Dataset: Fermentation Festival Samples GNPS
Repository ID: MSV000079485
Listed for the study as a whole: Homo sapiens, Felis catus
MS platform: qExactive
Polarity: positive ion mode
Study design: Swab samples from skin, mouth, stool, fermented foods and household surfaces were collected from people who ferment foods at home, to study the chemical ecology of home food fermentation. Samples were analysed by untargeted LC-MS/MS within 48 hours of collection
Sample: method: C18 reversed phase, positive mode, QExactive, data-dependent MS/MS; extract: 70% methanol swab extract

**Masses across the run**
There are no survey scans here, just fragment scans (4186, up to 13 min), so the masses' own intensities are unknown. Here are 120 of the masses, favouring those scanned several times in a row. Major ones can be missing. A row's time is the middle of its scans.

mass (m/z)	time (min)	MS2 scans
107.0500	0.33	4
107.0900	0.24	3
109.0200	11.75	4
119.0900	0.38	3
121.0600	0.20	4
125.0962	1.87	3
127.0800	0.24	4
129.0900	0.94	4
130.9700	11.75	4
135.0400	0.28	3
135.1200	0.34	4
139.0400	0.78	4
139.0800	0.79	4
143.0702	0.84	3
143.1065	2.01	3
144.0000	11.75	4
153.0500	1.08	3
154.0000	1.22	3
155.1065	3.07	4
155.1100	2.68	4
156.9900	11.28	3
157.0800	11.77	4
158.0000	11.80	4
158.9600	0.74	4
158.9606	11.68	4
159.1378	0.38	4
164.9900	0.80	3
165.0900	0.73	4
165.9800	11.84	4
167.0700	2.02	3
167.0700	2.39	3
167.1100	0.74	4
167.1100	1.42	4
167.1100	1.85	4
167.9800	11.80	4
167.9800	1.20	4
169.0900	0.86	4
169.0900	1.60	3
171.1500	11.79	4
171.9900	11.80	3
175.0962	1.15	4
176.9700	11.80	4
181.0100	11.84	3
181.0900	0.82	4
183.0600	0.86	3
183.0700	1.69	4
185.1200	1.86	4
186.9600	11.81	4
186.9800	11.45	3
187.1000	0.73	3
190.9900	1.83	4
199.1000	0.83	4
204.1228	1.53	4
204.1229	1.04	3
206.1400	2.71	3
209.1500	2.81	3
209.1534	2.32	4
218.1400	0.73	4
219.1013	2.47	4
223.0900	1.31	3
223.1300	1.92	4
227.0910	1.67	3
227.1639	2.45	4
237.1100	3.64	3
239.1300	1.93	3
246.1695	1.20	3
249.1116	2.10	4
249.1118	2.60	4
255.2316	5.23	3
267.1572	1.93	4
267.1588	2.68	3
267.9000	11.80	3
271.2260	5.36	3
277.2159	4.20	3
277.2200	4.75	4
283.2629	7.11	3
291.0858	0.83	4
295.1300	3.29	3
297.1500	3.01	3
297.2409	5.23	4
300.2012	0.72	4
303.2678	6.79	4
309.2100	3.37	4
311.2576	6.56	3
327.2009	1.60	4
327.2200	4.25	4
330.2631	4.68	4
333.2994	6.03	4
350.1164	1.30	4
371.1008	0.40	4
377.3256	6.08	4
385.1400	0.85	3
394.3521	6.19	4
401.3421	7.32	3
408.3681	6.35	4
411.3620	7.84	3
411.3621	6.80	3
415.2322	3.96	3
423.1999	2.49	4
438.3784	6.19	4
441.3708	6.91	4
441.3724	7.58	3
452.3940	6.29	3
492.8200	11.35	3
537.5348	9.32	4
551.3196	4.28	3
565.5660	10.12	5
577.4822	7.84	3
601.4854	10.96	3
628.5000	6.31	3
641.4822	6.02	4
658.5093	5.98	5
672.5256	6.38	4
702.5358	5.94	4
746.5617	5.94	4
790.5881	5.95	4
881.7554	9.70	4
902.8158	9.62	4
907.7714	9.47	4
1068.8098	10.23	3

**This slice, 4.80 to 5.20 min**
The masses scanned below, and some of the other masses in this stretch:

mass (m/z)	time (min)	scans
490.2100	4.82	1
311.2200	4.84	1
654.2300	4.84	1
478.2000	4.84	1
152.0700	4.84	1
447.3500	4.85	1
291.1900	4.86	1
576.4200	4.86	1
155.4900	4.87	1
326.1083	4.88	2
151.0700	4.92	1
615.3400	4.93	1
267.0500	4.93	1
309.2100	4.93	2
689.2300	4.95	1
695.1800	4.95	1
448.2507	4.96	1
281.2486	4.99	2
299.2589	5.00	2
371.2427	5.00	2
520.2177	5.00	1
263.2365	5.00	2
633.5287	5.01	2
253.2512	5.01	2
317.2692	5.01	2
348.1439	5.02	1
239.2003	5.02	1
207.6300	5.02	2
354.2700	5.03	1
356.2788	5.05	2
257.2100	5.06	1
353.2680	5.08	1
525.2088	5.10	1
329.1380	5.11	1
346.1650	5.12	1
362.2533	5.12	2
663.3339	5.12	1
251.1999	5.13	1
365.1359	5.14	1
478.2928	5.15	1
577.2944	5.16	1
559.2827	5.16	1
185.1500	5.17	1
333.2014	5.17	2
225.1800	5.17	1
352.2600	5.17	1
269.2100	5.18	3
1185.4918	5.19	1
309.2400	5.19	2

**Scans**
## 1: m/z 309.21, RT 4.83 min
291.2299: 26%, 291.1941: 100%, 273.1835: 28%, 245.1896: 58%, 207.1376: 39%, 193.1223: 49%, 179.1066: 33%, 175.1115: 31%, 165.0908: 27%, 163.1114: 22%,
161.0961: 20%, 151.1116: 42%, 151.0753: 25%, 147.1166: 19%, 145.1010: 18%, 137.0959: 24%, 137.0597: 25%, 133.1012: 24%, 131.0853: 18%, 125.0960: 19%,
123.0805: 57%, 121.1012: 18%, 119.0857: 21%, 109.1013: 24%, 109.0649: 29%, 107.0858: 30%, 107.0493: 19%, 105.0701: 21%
Small ions: 147.1166 C11H15+, 145.1010 C11H13+, 133.1012 C10H13+, 131.0853 C10H11+, 119.0857 C9H11+, 109.1013 C8H13+, 109.0649 C7H9O+, 107.0858 C8H11+, 107.0493 C7H7O+, 105.0701 C8H9+. No formula scored well. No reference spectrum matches.

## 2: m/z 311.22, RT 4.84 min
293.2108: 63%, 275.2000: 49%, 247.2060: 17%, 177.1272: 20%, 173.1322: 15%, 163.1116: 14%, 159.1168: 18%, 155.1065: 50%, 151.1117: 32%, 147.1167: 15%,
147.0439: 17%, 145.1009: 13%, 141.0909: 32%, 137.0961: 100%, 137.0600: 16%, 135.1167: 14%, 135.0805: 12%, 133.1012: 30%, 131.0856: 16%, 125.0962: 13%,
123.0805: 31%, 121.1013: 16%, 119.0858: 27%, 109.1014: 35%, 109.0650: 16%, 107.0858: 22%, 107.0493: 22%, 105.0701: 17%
Small ions: 163.1116 C11H15O+, 155.1065 C9H15O2+, 151.1117 C10H15O+, 147.1167 C11H15+, 141.0909 C8H13O2+, 137.0961 C9H13O+, 137.0600 C8H9O2+, 135.1167 C10H15+, 135.0805 C9H11O+, 133.1012 C10H13+, 125.0962 C8H13O+, 123.0805 C8H11O+, 119.0858 C9H11+, 109.1014 C8H13+, 109.0650 C7H9O+, 107.0858 C8H11+, 107.0493 C7H7O+, 105.0701 C8H9+. No formula scored well. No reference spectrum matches.

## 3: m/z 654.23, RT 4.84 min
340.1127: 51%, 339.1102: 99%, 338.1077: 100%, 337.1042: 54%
No formula scored well. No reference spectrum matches.

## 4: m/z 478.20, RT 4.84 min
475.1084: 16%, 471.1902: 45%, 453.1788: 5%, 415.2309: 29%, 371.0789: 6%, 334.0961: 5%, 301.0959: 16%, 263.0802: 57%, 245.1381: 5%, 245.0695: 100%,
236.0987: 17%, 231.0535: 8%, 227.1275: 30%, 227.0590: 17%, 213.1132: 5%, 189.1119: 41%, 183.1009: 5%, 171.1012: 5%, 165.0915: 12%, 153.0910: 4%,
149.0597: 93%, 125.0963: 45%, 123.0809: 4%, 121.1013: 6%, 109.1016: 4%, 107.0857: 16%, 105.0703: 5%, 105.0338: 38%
Small ions: 171.1012 C9H15O3+, 165.0915 C10H13O2+, 125.0963 C8H13O+, 107.0857 C8H11+, 105.0703 C8H9+. No formula scored well. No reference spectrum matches.

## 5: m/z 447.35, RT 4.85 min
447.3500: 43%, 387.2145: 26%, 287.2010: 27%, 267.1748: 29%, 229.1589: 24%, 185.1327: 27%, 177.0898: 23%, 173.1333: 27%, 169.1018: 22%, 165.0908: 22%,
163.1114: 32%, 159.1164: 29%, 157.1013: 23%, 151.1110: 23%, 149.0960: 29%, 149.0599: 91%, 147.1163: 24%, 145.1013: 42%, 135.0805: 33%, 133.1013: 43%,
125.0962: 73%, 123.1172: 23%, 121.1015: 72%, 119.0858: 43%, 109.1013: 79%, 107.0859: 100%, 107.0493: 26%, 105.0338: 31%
Small ions: 163.1114 C11H15O+, 159.1164 C12H15+, 157.1013 C12H13+, 149.0960 C10H13O+, 147.1163 C11H15+, 145.1013 C11H13+, 135.0805 C9H11O+, 133.1013 C10H13+, 125.0962 C8H13O+, 123.1172 C9H15+, 119.0858 C9H11+, 109.1013 C8H13+, 107.0859 C8H11+, 107.0493 C7H7O+. No formula scored well. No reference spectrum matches.

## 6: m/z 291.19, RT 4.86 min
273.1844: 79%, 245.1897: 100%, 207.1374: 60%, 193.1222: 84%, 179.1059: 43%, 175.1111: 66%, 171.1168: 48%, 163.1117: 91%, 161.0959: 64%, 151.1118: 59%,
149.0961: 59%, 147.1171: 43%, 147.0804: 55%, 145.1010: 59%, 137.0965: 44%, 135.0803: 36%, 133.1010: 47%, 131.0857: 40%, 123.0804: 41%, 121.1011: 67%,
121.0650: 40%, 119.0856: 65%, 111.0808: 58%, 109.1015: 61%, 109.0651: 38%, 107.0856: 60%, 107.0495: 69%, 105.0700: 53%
Small ions: 171.1168 C13H15+, 147.1171 C11H15+, 145.1010 C11H13+, 133.1010 C10H13+, 131.0857 C10H11+, 119.0856 C9H11+, 111.0808 C7H11O+, 109.1015 C8H13+, 107.0856 C8H11+, 105.0700 C8H9+. No formula scored well. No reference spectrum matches.

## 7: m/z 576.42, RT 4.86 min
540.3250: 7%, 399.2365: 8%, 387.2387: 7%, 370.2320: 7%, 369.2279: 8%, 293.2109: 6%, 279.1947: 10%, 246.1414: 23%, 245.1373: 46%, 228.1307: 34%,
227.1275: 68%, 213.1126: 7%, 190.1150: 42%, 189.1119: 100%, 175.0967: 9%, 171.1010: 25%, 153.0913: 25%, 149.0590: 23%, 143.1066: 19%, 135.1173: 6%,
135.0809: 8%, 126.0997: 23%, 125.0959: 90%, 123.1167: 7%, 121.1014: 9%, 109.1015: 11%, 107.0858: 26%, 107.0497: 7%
Small ions: 153.0913 C9H13O2+, 143.1066 C8H15O2+, 135.1173 C10H15+, 135.0809 C9H11O+, 125.0959 C8H13O+, 123.1167 C9H15+, 109.1015 C8H13+, 107.0858 C8H11+. No formula scored well. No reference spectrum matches.

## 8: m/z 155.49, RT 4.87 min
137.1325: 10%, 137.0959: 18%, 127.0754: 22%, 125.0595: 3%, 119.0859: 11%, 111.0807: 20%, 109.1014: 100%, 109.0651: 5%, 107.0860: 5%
No formula scored well. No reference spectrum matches.

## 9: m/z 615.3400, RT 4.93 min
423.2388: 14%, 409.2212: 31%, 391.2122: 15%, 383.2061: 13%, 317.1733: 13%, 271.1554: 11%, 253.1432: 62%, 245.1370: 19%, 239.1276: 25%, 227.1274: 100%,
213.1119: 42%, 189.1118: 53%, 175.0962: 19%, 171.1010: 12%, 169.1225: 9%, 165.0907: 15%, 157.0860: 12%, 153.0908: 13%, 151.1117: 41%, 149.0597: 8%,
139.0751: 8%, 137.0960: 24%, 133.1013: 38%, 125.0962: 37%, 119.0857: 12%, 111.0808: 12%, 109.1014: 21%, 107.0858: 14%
Small ions: 169.1225 C10H17O2+, 157.0860 C8H13O3+, 151.1117 C10H15O+, 137.0960 C9H13O+, 133.1013 C10H13+, 125.0962 C8H13O+, 119.0857 C9H11+, 111.0808 C7H11O+, 109.1014 C8H13+, 107.0858 C8H11+. No formula scored well. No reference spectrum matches.

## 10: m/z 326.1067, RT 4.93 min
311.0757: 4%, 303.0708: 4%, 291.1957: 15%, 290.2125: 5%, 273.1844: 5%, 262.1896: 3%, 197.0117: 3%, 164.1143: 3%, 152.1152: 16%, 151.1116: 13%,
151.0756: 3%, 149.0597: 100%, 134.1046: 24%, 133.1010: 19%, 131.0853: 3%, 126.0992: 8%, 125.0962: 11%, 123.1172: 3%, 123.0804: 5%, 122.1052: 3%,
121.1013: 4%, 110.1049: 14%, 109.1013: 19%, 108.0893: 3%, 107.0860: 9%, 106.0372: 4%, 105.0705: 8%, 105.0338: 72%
Small ions: 151.1116 C10H15O+, 133.1010 C10H13+, 125.0962 C8H13O+, 123.0804 C8H11O+, 109.1013 C8H13+, 107.0860 C8H11+. No formula scored well. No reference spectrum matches.

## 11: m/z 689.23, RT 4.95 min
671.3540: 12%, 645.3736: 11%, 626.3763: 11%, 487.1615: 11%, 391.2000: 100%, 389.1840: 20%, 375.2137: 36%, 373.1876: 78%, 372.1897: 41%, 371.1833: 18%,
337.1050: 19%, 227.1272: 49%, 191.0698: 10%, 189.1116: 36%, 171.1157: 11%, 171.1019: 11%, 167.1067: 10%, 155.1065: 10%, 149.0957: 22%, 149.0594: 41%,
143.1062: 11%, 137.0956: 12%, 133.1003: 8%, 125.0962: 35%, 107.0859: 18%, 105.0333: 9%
Small ions: 171.1019 C9H15O3+, 155.1065 C9H15O2+, 149.0957 C10H13O+, 143.1062 C8H15O2+, 137.0956 C9H13O+, 125.0962 C8H13O+, 107.0859 C8H11+. No formula scored well. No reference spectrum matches.

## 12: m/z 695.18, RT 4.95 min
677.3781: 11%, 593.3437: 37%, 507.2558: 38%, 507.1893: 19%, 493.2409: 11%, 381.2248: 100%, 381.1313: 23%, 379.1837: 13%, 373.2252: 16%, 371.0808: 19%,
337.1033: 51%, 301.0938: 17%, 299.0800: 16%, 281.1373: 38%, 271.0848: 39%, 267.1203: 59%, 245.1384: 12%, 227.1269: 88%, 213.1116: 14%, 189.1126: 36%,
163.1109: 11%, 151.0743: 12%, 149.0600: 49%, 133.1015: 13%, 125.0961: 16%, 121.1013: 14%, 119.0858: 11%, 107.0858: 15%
Small ions: 133.1015 C10H13+, 125.0961 C8H13O+, 119.0858 C9H11+, 107.0858 C8H11+. No formula scored well. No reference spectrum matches.

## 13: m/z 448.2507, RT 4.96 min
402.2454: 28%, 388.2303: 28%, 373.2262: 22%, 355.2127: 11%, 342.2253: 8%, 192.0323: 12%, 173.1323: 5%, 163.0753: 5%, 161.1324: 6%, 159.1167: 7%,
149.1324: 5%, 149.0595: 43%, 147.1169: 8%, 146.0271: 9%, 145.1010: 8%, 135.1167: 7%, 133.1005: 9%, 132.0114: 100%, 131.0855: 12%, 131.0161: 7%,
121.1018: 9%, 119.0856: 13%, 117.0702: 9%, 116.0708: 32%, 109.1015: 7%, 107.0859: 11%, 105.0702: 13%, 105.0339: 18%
Small ions: 173.1323 C13H17+, 161.1324 C12H17+, 159.1167 C12H15+, 147.1169 C11H15+, 145.1010 C11H13+, 135.1167 C10H15+, 131.0855 C10H11+, 119.0856 C9H11+, 117.0702 C9H9+, 116.0708 C5H10NO2+, 109.1015 C8H13+, 107.0859 C8H11+, 105.0702 C8H9+. No formula scored well. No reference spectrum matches.

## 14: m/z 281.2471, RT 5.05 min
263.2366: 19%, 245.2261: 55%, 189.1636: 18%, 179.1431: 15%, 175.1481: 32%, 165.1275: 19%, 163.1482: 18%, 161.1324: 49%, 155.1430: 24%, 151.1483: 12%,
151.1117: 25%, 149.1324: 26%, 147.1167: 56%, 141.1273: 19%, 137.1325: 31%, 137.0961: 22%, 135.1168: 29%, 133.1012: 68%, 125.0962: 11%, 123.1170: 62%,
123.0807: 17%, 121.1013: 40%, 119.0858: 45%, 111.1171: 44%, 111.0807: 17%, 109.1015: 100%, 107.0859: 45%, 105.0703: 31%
Level 3: C18H32O2 | [M+H]+ | FA 18:2 or isomer. Double-bond position and branching are not determined. Class: fatty acid.
Assigned peaks: 263.2366 C18H31O+ (loss of H2O); 245.2261 C18H29+ (loss of 2 H2O); 179.1431 C12H19O+ (loss of C6H14O); 165.1275 C11H17O+ (loss of C7H16O); 163.1482 C12H19+ (loss of C6H14O2); 151.1483 C11H19+ (loss of C7H14O2); 151.1117 C10H15O+ (loss of C8H18O); 149.1324 C11H17+ (loss of C7H16O2); 147.1167 C11H15+; 137.1325 C10H17+ (loss of C8H16O2); 137.0961 C9H13O+ (loss of C9H20O); 135.1168 C10H15+ (loss of C8H18O2); 133.1012 C10H13+; 125.0962 C8H13O+ (loss of C10H20O); 123.1170 C9H15+ (loss of C9H18O2); 119.0858 C9H11+; 111.1171 C8H15+ (loss of C10H18O2); 111.0807 C7H11O+ (loss of C11H22O); 109.1015 C8H13+ (loss of C10H20O2); 107.0859 C8H11+ (loss of C10H22O2); 105.0703 C8H9+

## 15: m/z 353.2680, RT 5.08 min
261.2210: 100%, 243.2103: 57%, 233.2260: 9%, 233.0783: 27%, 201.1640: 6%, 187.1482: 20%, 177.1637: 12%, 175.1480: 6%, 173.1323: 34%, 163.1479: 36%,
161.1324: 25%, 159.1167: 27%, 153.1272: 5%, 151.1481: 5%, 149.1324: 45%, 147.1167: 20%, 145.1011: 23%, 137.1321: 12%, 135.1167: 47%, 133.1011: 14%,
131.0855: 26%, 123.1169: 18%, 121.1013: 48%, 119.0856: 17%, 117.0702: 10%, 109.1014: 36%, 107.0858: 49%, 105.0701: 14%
Level 3: C21H36O4 | [M+H]+ | MG 18:3 or isomer. Class: monoacylglycerol.
Assigned peaks: 261.2210 C18H29O+ (loss of C3H8O3); 243.2103 C18H27+; 233.2260 C17H29+ (loss of C4H8O4); 187.1482 C14H19+; 177.1637 C13H21+ (loss of C8H16O4); 175.1480 C13H19+ (loss of C8H18O4); 173.1323 C13H17+; 163.1479 C12H19+ (loss of C9H18O4); 161.1324 C12H17+ (loss of C9H20O4); 159.1167 C12H15+; 153.1272 C10H17O+; 151.1481 C11H19+; 149.1324 C11H17+; 147.1167 C11H15+; 145.1011 C11H13+; 137.1321 C10H17+; 135.1167 C10H15+; 133.1011 C10H13+; 131.0855 C10H11+; 123.1169 C9H15+; 119.0856 C9H11+; 117.0702 C9H9+; 109.1014 C8H13+; 107.0858 C8H11+; 105.0701 C8H9+

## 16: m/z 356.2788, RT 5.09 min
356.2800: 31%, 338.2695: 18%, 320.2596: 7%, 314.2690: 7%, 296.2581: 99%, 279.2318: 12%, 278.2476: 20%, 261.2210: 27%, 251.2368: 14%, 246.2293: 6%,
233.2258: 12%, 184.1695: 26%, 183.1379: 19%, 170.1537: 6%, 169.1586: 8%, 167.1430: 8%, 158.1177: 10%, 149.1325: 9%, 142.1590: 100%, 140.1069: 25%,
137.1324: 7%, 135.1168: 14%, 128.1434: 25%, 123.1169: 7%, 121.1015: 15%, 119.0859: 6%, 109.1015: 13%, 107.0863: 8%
Level 3: C18H34O4 | [M+CH3CN+H]+ | 8-hydroxy-8-(3-octyloxiran-2-yl)octanoic acid or isomer | CCCCCCCCC1OC1C(O)CCCCCCC(=O)O In shorthand, FA 18:1;O2. (Organic acids and derivatives > Hydroxy acids and derivatives).
Assigned peaks: 356.2800 C20H38NO4+ (precursor); 338.2695 C20H36NO3+ (loss of H2O); 314.2690 C18H36NO3+ (loss of C2H2O); 296.2581 C18H34NO2+ (loss of C2H4O2); 279.2318 C18H31O2+ (loss of C2H7NO2); 278.2476 C18H32NO+ (loss of C2H6O3); 261.2210 C18H29O+; 251.2368 C17H31O+ (loss of C3H7NO3); 233.2258 C17H29+ (loss of C3H9NO4); 184.1695 C11H22NO+ (loss of C9H16O3); 183.1379 C11H19O2+ (loss of C9H19NO2); 169.1586 C11H21O+ (loss of C9H17NO3); 167.1430 C11H19O+ (loss of C9H19NO3); 158.1177 C8H16NO2+ (loss of C12H22O2); 149.1325 C11H17+; 142.1590 C9H20N+; 140.1069 C8H14NO+; 137.1324 C10H17+; 135.1168 C10H15+; 123.1169 C9H15+; 109.1015 C8H13+; 107.0863 C8H11+

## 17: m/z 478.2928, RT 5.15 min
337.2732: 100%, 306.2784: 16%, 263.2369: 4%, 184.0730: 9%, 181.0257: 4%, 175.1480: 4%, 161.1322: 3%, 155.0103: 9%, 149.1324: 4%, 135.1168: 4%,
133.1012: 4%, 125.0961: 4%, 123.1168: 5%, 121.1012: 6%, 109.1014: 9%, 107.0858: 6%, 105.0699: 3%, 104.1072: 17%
Formula only (level 4): ion C23H45NO7P+; adduct uncertain.
Assigned peaks: 337.2732 C21H37O3+ (loss of C2H8NO4P); 306.2784 C20H36NO+ (loss of C3H9O6P); 184.0730 C5H15NO4P+; 181.0257 C5H10O5P+; 155.0103 C3H8O5P+; 133.1012 C10H13+; 123.1168 C9H15+; 109.1014 C8H13+; 107.0858 C8H11+; 104.1072 C5H14NO+

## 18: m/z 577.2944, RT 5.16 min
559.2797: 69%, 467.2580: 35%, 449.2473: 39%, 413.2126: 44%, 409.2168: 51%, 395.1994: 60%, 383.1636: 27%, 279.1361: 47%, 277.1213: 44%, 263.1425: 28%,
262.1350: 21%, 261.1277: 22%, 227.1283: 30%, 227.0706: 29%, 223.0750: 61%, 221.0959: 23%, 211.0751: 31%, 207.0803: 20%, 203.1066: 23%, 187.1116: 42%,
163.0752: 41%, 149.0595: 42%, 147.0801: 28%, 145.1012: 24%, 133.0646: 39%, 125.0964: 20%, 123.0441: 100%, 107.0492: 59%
Small ions: 145.1012 C11H13+, 125.0964 C8H13O+, 123.0441 C7H7O2+, 107.0492 C7H7O+. No formula scored well. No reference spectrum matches.

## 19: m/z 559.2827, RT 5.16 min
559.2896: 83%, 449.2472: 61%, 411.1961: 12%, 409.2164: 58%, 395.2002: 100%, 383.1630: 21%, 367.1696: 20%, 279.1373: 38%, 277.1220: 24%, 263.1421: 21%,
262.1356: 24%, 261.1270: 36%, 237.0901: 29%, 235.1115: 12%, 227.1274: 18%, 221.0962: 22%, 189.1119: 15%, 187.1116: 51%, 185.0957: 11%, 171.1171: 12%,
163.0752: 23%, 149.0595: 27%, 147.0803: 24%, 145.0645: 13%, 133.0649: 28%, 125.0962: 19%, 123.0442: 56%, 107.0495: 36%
Small ions: 171.1171 C13H15+, 125.0962 C8H13O+, 123.0442 C7H7O2+, 107.0495 C7H7O+. No formula scored well. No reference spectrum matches.

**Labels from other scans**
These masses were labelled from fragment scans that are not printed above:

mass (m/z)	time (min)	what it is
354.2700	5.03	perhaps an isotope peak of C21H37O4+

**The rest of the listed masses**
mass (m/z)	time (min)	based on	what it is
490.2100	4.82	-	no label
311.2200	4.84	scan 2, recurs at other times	no label (perhaps background, or a peak's tail)
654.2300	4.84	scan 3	no label
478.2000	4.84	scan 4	no label
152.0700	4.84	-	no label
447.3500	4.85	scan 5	no label
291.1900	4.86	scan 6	no label
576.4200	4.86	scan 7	no label
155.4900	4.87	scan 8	no label
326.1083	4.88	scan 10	no label
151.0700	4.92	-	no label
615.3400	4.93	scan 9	no label
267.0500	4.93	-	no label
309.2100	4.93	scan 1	no label
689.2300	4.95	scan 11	no label
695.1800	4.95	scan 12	no label
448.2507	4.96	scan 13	no label
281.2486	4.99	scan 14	tentatively FA 18:2 or an isomer, C18H32O2 [M+H]+
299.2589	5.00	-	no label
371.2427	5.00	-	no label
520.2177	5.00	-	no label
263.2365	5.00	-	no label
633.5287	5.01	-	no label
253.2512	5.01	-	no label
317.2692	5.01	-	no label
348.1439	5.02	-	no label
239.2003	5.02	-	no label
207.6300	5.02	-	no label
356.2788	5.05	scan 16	tentatively 8-hydroxy-8-(3-octyloxiran-2-yl)octanoic acid or an isomer, C18H34O4 [M+CH3CN+H]+
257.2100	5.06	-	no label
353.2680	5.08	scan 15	tentatively MG 18:3 or an isomer, C21H36O4 [M+H]+
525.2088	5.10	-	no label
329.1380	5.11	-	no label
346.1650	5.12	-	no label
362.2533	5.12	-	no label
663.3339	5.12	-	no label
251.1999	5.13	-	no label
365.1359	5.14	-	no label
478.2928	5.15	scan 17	C23H45NO7P+
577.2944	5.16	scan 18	no label
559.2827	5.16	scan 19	no label
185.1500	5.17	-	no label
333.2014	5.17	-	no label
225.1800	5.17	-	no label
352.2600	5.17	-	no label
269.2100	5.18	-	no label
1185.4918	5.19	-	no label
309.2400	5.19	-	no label